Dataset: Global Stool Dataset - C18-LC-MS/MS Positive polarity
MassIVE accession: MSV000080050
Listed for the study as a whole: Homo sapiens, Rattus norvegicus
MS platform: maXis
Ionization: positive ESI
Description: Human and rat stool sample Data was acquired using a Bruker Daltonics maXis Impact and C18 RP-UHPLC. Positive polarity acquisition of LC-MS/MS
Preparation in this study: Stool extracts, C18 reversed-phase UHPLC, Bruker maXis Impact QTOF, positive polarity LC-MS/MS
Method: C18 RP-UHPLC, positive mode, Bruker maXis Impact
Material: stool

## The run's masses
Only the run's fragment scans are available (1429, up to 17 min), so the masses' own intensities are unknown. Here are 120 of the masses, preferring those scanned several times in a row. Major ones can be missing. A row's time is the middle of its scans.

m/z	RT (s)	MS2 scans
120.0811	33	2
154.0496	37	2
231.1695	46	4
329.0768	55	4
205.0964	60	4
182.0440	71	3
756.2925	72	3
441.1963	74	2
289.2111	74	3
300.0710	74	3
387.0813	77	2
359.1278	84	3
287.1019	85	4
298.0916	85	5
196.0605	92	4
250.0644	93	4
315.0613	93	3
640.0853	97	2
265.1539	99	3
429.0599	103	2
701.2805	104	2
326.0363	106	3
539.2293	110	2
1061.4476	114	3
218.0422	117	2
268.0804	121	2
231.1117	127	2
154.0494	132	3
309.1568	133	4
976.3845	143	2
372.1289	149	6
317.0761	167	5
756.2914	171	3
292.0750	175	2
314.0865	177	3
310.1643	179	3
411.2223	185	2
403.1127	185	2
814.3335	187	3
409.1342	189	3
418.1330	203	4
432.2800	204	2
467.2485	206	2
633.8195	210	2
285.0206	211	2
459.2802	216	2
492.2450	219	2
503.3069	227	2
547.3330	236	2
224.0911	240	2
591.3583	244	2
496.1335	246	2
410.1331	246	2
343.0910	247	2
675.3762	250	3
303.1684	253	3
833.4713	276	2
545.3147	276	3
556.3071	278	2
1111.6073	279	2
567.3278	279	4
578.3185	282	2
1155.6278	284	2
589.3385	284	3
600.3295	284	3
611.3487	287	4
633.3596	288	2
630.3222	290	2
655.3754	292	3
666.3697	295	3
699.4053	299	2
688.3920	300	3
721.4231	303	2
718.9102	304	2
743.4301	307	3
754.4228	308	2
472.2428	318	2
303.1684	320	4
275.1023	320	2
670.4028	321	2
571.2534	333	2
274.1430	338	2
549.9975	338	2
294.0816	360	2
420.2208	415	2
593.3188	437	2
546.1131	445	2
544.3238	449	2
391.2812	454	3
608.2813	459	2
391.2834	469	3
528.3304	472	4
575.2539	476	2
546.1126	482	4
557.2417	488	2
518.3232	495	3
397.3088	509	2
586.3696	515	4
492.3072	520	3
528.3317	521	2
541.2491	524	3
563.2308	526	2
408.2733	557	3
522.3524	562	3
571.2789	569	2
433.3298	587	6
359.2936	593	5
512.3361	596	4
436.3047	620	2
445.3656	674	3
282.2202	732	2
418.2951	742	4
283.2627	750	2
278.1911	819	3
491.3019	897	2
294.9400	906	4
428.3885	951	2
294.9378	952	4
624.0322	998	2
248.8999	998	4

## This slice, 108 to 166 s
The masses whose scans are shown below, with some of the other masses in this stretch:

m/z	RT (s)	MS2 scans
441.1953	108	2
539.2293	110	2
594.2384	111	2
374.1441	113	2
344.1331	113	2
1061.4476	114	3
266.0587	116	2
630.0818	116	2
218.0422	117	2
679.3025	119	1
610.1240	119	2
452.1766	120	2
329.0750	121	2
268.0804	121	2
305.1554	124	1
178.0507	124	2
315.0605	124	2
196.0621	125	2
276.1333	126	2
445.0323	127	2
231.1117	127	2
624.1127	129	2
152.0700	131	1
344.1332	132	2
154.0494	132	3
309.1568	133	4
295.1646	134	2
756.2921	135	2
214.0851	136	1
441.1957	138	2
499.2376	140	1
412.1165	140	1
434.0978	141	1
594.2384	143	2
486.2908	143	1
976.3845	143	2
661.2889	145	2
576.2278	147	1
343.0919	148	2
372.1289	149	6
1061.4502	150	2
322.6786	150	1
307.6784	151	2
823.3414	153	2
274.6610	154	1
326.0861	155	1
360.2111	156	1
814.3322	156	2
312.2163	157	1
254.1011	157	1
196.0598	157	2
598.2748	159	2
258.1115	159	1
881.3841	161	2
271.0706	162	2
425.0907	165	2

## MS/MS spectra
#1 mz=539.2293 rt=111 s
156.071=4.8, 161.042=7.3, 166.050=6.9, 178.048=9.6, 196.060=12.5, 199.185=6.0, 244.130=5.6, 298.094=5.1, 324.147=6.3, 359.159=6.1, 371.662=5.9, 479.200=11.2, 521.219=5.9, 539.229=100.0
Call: Ion C24H28FN10O4+; neutral C24H27FN10O4, RDBE 16; structure open.
Peak assignments: 521.219: C24H26FN10O3+ loss of H2O; 539.229: C24H28FN10O4+ (precursor)

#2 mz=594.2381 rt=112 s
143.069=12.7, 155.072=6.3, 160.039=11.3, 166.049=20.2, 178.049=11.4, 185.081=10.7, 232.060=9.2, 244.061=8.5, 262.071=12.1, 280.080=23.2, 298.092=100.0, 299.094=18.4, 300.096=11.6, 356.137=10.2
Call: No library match. Formula candidates: C25H40NO15+, score 0.53. If right, neutral C25H36O15, [M+NH4]+. If C25H40NO15+: assigned product ions: 298.092 C13H16NO7+, 280.080 C13H14NO6+, 262.071 C13H12NO5+, 244.061 C13H10NO4+, 232.060 C12H10NO4+, 185.081 C9H13O4+, 178.049 C9H8NO3+, 166.049 C8H8NO3+, 160.039 C9H6NO2+, 143.069 C7H11O3+.

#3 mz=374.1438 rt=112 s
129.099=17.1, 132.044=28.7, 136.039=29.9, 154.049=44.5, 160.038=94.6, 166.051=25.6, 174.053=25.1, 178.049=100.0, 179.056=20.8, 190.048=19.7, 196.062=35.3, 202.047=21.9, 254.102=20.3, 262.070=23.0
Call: Ion formula probably C16H24NO9+. A better scan would help confirm this. Estimated probability 0.76.
Peak assignments: 154.049: C7H8NO3+; 160.038: C9H6NO2+; 166.051: C8H8NO3+; 174.053: C10H8NO2+; 178.049: C9H8NO3+; 190.048: C10H8NO3+; 202.047: C11H8NO3+; 254.102: C12H16NO5+; 262.070: C13H12NO5+

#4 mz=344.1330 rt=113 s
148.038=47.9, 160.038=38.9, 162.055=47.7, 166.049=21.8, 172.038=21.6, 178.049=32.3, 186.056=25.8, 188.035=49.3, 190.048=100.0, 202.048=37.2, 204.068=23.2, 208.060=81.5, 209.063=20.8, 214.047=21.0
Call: Reads as calcium adduct ion (CaC12H27NO6Na+). Estimated probability 0.61.

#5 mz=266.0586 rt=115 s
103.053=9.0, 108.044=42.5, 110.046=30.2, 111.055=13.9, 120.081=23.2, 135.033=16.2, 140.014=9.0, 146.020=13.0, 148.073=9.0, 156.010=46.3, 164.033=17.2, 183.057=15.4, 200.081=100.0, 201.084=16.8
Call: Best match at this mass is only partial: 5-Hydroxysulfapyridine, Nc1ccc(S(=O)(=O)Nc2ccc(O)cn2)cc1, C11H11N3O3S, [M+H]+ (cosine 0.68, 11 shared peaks). Formula candidates: C11H12N3O3S+, score 0.84. If right, neutral C11H11N3O3S, [M+H]+. If C11H12N3O3S+: peaks explained: 200.081 C11H10N3O+, 183.057 C8H11N2OS+, 164.033 C8H6NO3+, 156.010 C6H6NO2S+, 148.073 C9H10NO+, 140.014 C6H6NOS+, 120.081 C8H10N+, 111.055 C5H7N2O+, 108.044 C6H6NO+, 103.053 C8H7+.

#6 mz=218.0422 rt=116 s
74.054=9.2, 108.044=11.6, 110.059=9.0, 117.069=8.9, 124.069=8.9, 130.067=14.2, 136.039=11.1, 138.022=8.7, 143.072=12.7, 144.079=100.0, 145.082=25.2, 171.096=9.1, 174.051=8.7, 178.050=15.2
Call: Composition C9H9NNaO4+; not identified further. Another ion of the same compound would help confirm this. Some main peaks are unassigned, so the spectrum may be mixed.

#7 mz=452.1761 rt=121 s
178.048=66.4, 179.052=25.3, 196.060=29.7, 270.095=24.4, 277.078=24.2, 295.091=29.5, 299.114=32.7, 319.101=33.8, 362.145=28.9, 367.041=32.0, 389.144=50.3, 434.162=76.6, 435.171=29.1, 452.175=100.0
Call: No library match. Formula candidates: C18H30NO12+, score 0.54. If C18H30NO12+: fragment formulas: 434.162 C18H28NO11+, 389.144 C17H25O10+, 362.145 C15H24NO9+, 319.101 C13H19O9+, 270.095 C12H16NO6+, 196.060 C9H10NO4+, 178.048 C9H8NO3+. Neutral losses: H2O to 434.162.

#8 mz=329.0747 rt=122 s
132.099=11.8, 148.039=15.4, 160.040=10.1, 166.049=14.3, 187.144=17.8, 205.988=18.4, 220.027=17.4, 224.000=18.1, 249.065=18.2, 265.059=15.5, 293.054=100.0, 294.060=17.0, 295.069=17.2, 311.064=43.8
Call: C16H13N2O6+; most likely C16H12N2O6 as [M+H]+. No structure assigned. A better scan would help confirm this. Estimated probability 0.80.
Peak assignments: 148.039: C8H6NO2+; 160.040: C9H6NO2+; 166.049: C8H8NO3+; 249.065: C15H9N2O2+ loss of CH4O4; 265.059: C15H9N2O3+ loss of CH2O2 + H2O; 293.054: C16H9N2O4+ loss of 2 H2O; 311.064: C16H11N2O5+ loss of H2O
Candidates for C16H12N2O6 [M+H]+, with the chance of each: 0.28 O=C(O)c1cccc(N=CC=Nc2cccc(C(=O)O)c2O)c1O; 0.04 2-[[2-(2-carboxyanilino)-2-oxoacetyl]amino]benzoic acid, O=C(Nc1ccccc1C(=O)O)C(=O)Nc1ccccc1C(=O)O; 0.04 O=C(O)c1ccc(N=CC=Nc2ccc(C(=O)O)c(O)c2)cc1O; 0.64 something else

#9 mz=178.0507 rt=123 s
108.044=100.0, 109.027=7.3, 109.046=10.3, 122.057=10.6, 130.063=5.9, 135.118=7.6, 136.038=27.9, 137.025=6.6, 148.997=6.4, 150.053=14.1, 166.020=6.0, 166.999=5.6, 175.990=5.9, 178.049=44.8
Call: Ion formula probably C9H8NO3+. Estimated probability 0.66.
Peak assignments: 108.044: C6H6NO+ loss of C3H2O2; 109.027: C6H5O2+ loss of C3H3NO; 136.038: C7H6NO2+ loss of C2H2O; 150.053: C8H8NO2+ loss of CO; 178.049: C9H8NO3+ (precursor)

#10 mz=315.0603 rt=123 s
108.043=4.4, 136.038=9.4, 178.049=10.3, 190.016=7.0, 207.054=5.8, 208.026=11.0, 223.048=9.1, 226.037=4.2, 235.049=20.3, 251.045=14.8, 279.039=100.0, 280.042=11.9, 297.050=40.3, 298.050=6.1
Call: C15H11N2O6+; most likely C15H10N2O6 as [M+H]+. No structure assigned. Estimated probability 0.97.
Peak assignments: 108.043: C6H6NO+; 136.038: C7H6NO2+; 178.049: C9H8NO3+; 207.054: C13H7N2O+; 223.048: C13H7N2O2+ loss of C2H4O4; 297.050: C15H9N2O5+ loss of H2O

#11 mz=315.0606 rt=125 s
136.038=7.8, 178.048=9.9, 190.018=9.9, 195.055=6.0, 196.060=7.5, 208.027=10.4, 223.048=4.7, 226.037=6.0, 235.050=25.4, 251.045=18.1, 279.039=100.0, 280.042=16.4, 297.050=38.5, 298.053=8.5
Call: C15H11N2O6+; most likely C15H10N2O6 as [M+H]+. No structure assigned. Estimated probability 0.97.
Peak assignments: 136.038: C7H6NO2+; 178.048: C9H8NO3+; 195.055: C12H7N2O+; 223.048: C13H7N2O2+ loss of C2H4O4; 297.050: C15H9N2O5+ loss of H2O

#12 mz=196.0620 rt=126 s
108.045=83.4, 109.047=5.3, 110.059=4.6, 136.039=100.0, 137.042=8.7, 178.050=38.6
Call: Neutral formula C9H9NO4 ([M+H]+); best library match N-Acetyl Mesalazine, SMILES OC(=O)c1cc(NC(C)=O)ccc1O.
Peak assignments: 108.045: C6H6NO+ loss of C3H4O3; 110.059: C6H8NO+ loss of C3H2O3; 136.039: C7H6NO2+ loss of C2H4O2; 178.050: C9H8NO3+ loss of H2O

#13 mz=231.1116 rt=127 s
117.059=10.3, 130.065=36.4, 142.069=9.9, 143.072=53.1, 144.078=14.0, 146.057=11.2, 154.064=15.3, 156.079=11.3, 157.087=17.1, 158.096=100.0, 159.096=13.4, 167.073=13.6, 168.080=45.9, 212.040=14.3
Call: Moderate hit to Tetrahydroharman-3-carboxylic acid, c12ccccc1[nH]c1c2CC(C(=O)O)NC1C; C13H14N2O2 as [M+H]+. The formula is firmer than the structure.
Peak assignments: 130.065: C9H8N+; 154.064: C11H8N+ loss of C2H7NO2; 156.079: C11H10N+ loss of C2H5NO2; 158.096: C11H12N+ loss of C2H3NO2; 168.080: C12H10N+ loss of CH5NO2

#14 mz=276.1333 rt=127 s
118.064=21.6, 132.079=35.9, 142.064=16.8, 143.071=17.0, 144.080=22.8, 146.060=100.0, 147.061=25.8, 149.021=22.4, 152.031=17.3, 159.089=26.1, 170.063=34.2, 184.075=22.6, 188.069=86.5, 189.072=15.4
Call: Ion formula probably C14H18N3O3+. Estimated probability 0.61.
Peak assignments: 118.064: C8H8N+; 132.079: C9H10N+; 142.064: C10H8N+; 143.071: C7H11O3+; 144.080: C10H10N+; 146.060: C9H8NO+; 159.089: C10H11N2+; 184.075: C12H10NO+ loss of C2H8N2O2; 188.069: C11H10NO2+ loss of C3H8N2O
Candidates for C14H17N3O3 [M+H]+, with the chance of each: 0.39 Alanyl-tryptophan, CC(N)C(=O)NC(Cc1c[nH]c2ccccc12)C(=O)O; 0.05 2-(ethylcarbamoylamino)-3-(1H-indol-3-yl)propanoic acid, CCNC(=O)NC(Cc1c[nH]c2ccccc12)C(=O)O; 0.56 something else

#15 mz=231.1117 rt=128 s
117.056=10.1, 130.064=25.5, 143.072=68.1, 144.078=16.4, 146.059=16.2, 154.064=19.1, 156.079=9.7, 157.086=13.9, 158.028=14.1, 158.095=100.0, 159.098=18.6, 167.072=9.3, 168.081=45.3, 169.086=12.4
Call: C13H14N2O2, [M+H]+: Tetrahydroharman-3-carboxylic acid or an isomer (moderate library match). c1cccc2[nH]c3c(c12)CC(C(=O)O)NC3C.
Peak assignments: 130.064: C9H8N+; 146.059: C9H8NO+ loss of C4H7NO; 154.064: C11H8N+ loss of C2H7NO2; 156.079: C11H10N+ loss of C2H5NO2; 158.095: C11H12N+ loss of C2H3NO2; 168.081: C12H10N+ loss of CH5NO2

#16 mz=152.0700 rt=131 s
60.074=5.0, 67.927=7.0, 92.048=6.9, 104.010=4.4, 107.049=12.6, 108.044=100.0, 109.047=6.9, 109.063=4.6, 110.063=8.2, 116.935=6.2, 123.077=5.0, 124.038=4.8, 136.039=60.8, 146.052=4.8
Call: C8H10NO2+; most likely C8H9NO2 as [M+H]+. No structure assigned. Estimated probability 0.92.
Peak assignments: 92.048: C6H6N+ loss of C2H4O2; 107.049: C7H7O+ loss of CH3NO; 108.044: C6H6NO+ loss of C2H4O; 109.063: C7H9O+ loss of HNCO; 124.038: C6H6NO2+ loss of C2H4; 136.039: C7H6NO2+ loss of CH4

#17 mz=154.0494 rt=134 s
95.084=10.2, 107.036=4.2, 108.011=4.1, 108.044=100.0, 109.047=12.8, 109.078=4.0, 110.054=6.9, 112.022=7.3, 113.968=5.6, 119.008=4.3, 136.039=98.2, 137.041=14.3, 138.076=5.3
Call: C7H8NO3+; most likely C7H7NO3 as [M+H]+. No structure assigned. A better scan would help confirm this. Estimated probability 0.83.
Peak assignments: 108.044: C6H6NO+ loss of CH2O2; 136.039: C7H6NO2+ loss of H2O
Candidates for C7H7NO3 [M+H]+, with the chance of each: 0.07 3-Hydroxyanthranilic acid, Nc1c(O)cccc1C(=O)O; 0.03 5-Aminosalicylic acid, Nc1ccc(O)c(C(=O)O)c1; 0.90 something else

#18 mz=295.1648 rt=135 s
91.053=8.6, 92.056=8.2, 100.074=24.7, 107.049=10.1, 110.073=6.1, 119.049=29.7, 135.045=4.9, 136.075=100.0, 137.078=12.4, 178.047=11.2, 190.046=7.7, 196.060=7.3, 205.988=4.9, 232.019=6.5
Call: C15H23N2O4+; most likely C15H22N2O4 as [M+H]+. No structure assigned. Estimated probability 0.90.
Peak assignments: 91.053: C7H7+; 100.074: C5H10NO+; 107.049: C7H7O+; 119.049: C8H7O+; 135.045: C8H7O2+; 136.075: C8H10NO+; 178.047: C9H8NO3+; 196.060: C9H10NO4+ loss of C6H13N

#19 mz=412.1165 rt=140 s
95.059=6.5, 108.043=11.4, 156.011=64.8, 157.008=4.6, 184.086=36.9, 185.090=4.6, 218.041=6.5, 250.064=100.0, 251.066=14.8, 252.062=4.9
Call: C17H22N3O7S+; most likely C17H21N3O7S as [M+H]+. No structure assigned. Estimated probability 0.97.
Peak assignments: 95.059: C5H7N2+; 108.043: C6H6NO+; 156.011: C6H6NO2S+; 184.086: C11H10N3+; 250.064: C11H12N3O2S+
Candidates for C17H21N3O7S [M+H]+, with the chance of each: 0.25 O=S(=O)(Nc1ccccn1)c1ccc(NC2OC(CO)C(O)C(O)C2O)cc1; 0.05 Nc1ccc(S(=O)(=O)N(c2ccccn2)C2OC(CO)C(O)C(O)C2O)cc1 (in silico); 0.70 something else

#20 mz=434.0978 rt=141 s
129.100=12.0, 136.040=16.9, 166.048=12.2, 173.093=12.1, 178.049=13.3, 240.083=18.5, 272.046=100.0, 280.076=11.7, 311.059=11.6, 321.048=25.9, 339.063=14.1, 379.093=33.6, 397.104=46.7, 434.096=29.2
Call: Elutes with scan 19, and the two masses fit one molecule, C17H21N3O7S, as [M+H]+ there and [M+Na]+ here. That would make the ion C17H21N3NaO7S+.
Peak assignments: 129.100: C6H13N2O+; 136.040: C7H6NO2+; 178.049: C9H8NO3+; 397.104: C17H21N2O7S+ loss of NNa; 434.096: C17H21N3NaO7S+ (precursor)

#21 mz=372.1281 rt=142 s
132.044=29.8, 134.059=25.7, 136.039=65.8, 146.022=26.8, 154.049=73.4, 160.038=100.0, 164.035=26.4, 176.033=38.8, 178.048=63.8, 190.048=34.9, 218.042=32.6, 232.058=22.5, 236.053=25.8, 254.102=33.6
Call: Reads as metal adduct ion. Estimated probability 0.67.

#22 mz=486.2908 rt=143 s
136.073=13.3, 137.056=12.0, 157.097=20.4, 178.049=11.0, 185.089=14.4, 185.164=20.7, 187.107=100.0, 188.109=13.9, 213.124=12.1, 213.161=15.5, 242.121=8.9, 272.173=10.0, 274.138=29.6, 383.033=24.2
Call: C22H40N5O7+; most likely C22H39N5O7 as [M+H]+. No structure assigned. Estimated probability 0.93. Likely class: Polypeptides. A better scan would help confirm this.
Peak assignments: 137.056: C3H9N2O4+; 157.097: C7H13N2O2+; 178.049: C9H8NO3+; 185.164: C10H21N2O+; 187.107: C8H15N2O3+; 213.124: C10H17N2O3+; 213.161: C16H21+; 272.173: C11H22N5O3+; 274.138: C11H20N3O5+

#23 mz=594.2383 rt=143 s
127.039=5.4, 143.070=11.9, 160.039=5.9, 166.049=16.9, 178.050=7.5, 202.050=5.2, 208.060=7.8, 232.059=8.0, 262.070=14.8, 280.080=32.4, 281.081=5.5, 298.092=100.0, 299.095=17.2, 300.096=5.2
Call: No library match. Formula candidates: C25H40NO15+, score 0.81. If C25H40NO15+: assigned product ions: 298.092 C13H16NO7+, 280.080 C13H14NO6+, 262.070 C13H12NO5+, 232.059 C12H10NO4+, 208.060 C10H10NO4+, 202.050 C11H8NO3+, 178.050 C9H8NO3+, 166.049 C8H8NO3+, 160.039 C9H6NO2+, 143.070 C7H11O3+, 127.039 C6H7O3+.

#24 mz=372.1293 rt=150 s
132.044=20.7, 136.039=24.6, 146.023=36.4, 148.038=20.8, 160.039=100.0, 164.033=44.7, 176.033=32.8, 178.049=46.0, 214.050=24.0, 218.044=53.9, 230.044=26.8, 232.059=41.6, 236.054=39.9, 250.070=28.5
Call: Reads as metal adduct ion. Estimated probability 0.67.

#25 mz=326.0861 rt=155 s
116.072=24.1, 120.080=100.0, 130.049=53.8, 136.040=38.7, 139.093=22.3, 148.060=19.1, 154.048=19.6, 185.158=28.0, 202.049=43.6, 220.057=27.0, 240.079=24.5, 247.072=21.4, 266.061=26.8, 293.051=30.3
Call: Ion formula probably C14H16NO8+. Another ion of the same compound would help confirm this.

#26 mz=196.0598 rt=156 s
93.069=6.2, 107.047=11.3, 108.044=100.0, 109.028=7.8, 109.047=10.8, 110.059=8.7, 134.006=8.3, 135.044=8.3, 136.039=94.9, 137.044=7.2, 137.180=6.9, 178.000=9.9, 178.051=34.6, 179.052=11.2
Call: Likely N-Acetyl Mesalazine, CC(=O)Nc1ccc(O)c(C(=O)O)c1 or a close isomer (C9H9NO4, [M+H]+). Estimated probability 0.90.
Peak assignments: 93.069: C7H9+; 107.047: C7H7O+ loss of C2H3NO3; 108.044: C6H6NO+ loss of C3H4O3; 109.028: C6H5O2+ loss of C3H5NO2; 110.059: C6H8NO+ loss of C3H2O3; 135.044: C8H7O2+ loss of CH3NO2; 136.039: C7H6NO2+ loss of C2H4O2
Candidates for C9H9NO4 [M+H]+, with the chance of each: 0.46 N-Acetyl Mesalazine, CC(=O)Nc1ccc(O)c(C(=O)O)c1; 0.54 something else

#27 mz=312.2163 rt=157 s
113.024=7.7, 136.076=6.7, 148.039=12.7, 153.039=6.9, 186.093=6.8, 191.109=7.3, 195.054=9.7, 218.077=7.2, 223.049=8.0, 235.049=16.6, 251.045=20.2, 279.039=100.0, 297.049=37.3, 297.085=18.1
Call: Ion formula probably C17H30NO4+. A better scan would help confirm this. Some main peaks are unassigned, so the spectrum may be mixed.

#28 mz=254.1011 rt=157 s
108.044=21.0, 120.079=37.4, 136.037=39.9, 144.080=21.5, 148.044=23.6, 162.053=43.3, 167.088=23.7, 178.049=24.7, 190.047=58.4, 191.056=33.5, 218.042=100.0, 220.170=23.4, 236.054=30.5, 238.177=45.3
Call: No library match. No formula scored well. Neutral losses: C6H10O4 to 108.044.

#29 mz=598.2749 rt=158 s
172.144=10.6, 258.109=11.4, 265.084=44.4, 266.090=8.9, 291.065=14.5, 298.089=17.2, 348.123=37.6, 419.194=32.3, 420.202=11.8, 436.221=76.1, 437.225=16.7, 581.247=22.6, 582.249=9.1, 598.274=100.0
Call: C31H40N3O9+; most likely C31H39N3O9 as [M+H]+. No structure assigned. Estimated probability 0.92. Likely class: Organooxygen compounds.
Peak assignments: 172.144: C8H18N3O+; 265.084: C17H13O3+; 291.065: C18H11O4+; 348.123: C21H18NO4+; 436.221: C25H30N3O4+; 581.247: C31H37N2O9+ loss of NH3; 598.274: C31H40N3O9+ (precursor)
Candidates for C31H39N3O9 [M+H]+, with the chance of each: 0.46 O=C1C=Cc2ccc(OC3OC(CO)C(O)C(O)C3O)c(c2)Oc2ccc(cc2)C=CC(=O)NCCCNCCCCN1; 0.06 O=C1C=Cc2ccc(cc2)Oc2cc(ccc2OC2OC(CO)C(O)C(O)C2O)C=CC(=O)NCCCNCCCCN1 (in silico); 0.48 something else

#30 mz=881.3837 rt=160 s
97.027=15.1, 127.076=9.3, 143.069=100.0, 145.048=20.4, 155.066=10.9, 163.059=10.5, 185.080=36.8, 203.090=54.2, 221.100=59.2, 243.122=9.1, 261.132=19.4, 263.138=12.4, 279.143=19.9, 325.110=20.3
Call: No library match. No formula scored well.

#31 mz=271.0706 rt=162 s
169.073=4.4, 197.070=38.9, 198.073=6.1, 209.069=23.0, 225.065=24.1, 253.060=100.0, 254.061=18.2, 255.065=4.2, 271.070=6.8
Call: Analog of phenazine-1-carboxylic acid (O=C(O)c1cccc2nc3ccccc3nc12); mass difference +46.0055, +CH2O2. Likely C14H10N2O4, observed as [M+H]+. The scaffold is a hypothesis.
Peak assignments: 197.070: C12H9N2O+ loss of C2H2O3; 225.065: C13H9N2O2+ loss of CH2O2; 253.060: C14H9N2O3+ loss of H2O; 271.070: C14H11N2O4+ (precursor)

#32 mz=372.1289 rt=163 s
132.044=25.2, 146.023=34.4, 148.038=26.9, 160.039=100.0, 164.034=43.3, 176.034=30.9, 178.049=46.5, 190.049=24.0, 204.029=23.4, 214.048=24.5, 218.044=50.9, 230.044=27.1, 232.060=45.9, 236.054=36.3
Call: Reads as metal adduct ion. Estimated probability 0.67.

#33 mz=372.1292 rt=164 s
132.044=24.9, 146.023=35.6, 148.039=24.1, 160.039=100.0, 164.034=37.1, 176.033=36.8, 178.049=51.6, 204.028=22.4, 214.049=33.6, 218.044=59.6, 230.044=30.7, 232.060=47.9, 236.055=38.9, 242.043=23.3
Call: Reads as metal adduct ion. Estimated probability 0.67.

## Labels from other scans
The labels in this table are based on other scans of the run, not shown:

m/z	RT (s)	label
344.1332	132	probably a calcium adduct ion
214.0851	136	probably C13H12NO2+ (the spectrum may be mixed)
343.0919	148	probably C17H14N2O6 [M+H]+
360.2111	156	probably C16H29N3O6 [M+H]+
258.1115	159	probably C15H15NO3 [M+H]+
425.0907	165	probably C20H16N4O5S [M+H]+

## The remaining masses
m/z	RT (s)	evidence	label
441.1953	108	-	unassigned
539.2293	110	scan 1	C24H28FN10O4+
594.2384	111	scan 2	unassigned
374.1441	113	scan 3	tentatively C16H24NO9+
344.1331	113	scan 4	probably a calcium adduct ion
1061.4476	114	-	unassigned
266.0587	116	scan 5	unassigned
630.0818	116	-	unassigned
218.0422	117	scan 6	probably C9H9NNaO4+ (the spectrum may be mixed)
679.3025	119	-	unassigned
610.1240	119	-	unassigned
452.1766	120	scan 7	unassigned
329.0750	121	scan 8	probably C16H12N2O6 [M+H]+
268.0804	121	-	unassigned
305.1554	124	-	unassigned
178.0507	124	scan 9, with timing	probably [M+H-H2O]+ of the molecule that gives 196.0621 (putatively N-Acetyl Mesalazine)
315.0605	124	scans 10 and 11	probably C15H10N2O6 [M+H]+
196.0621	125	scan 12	putatively N-Acetyl Mesalazine, C9H9NO4 [M+H]+
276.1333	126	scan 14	tentatively C14H18N3O3+
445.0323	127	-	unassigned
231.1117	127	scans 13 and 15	tentatively Tetrahydroharman-3-carboxylic acid or an isomer, C13H14N2O2 [M+H]+
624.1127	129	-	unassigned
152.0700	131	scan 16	probably C8H9NO2 [M+H]+
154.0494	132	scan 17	probably C7H7NO3 [M+H]+
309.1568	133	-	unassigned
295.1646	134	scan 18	probably C15H22N2O4 [M+H]+
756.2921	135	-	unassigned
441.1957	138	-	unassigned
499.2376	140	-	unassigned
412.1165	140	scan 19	probably C17H21N3O7S [M+H]+
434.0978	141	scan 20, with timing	probably [M+Na]+ of the molecule that gives 412.1165 (C17H21N3O7S)
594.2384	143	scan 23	unassigned
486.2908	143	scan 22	probably C22H39N5O7 [M+H]+
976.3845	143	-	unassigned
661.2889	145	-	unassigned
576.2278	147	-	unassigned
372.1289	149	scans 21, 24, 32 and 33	probably a metal adduct ion
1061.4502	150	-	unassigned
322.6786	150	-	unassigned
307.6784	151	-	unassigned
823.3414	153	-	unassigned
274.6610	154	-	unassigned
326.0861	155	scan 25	tentatively C14H16NO8+
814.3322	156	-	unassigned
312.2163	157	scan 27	tentatively C17H30NO4+ (the spectrum may be mixed)
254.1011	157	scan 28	unassigned
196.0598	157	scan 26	likely N-Acetyl Mesalazine or an isomer, C9H9NO4 [M+H]+
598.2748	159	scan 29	probably C31H39N3O9 [M+H]+
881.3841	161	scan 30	unassigned
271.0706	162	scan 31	probably C14H10N2O4 [M+H]+

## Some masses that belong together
- At 125 s, 2 masses probably come from one molecule, putatively N-Acetyl Mesalazine (C9H9NO4): 196.0621 [M+H]+ and 178.0507 [M+H-H2O]+.
- At 140 s, 2 masses probably come from one molecule, C17H21N3O7S: 412.1165 [M+H]+ and 434.0978 [M+Na]+.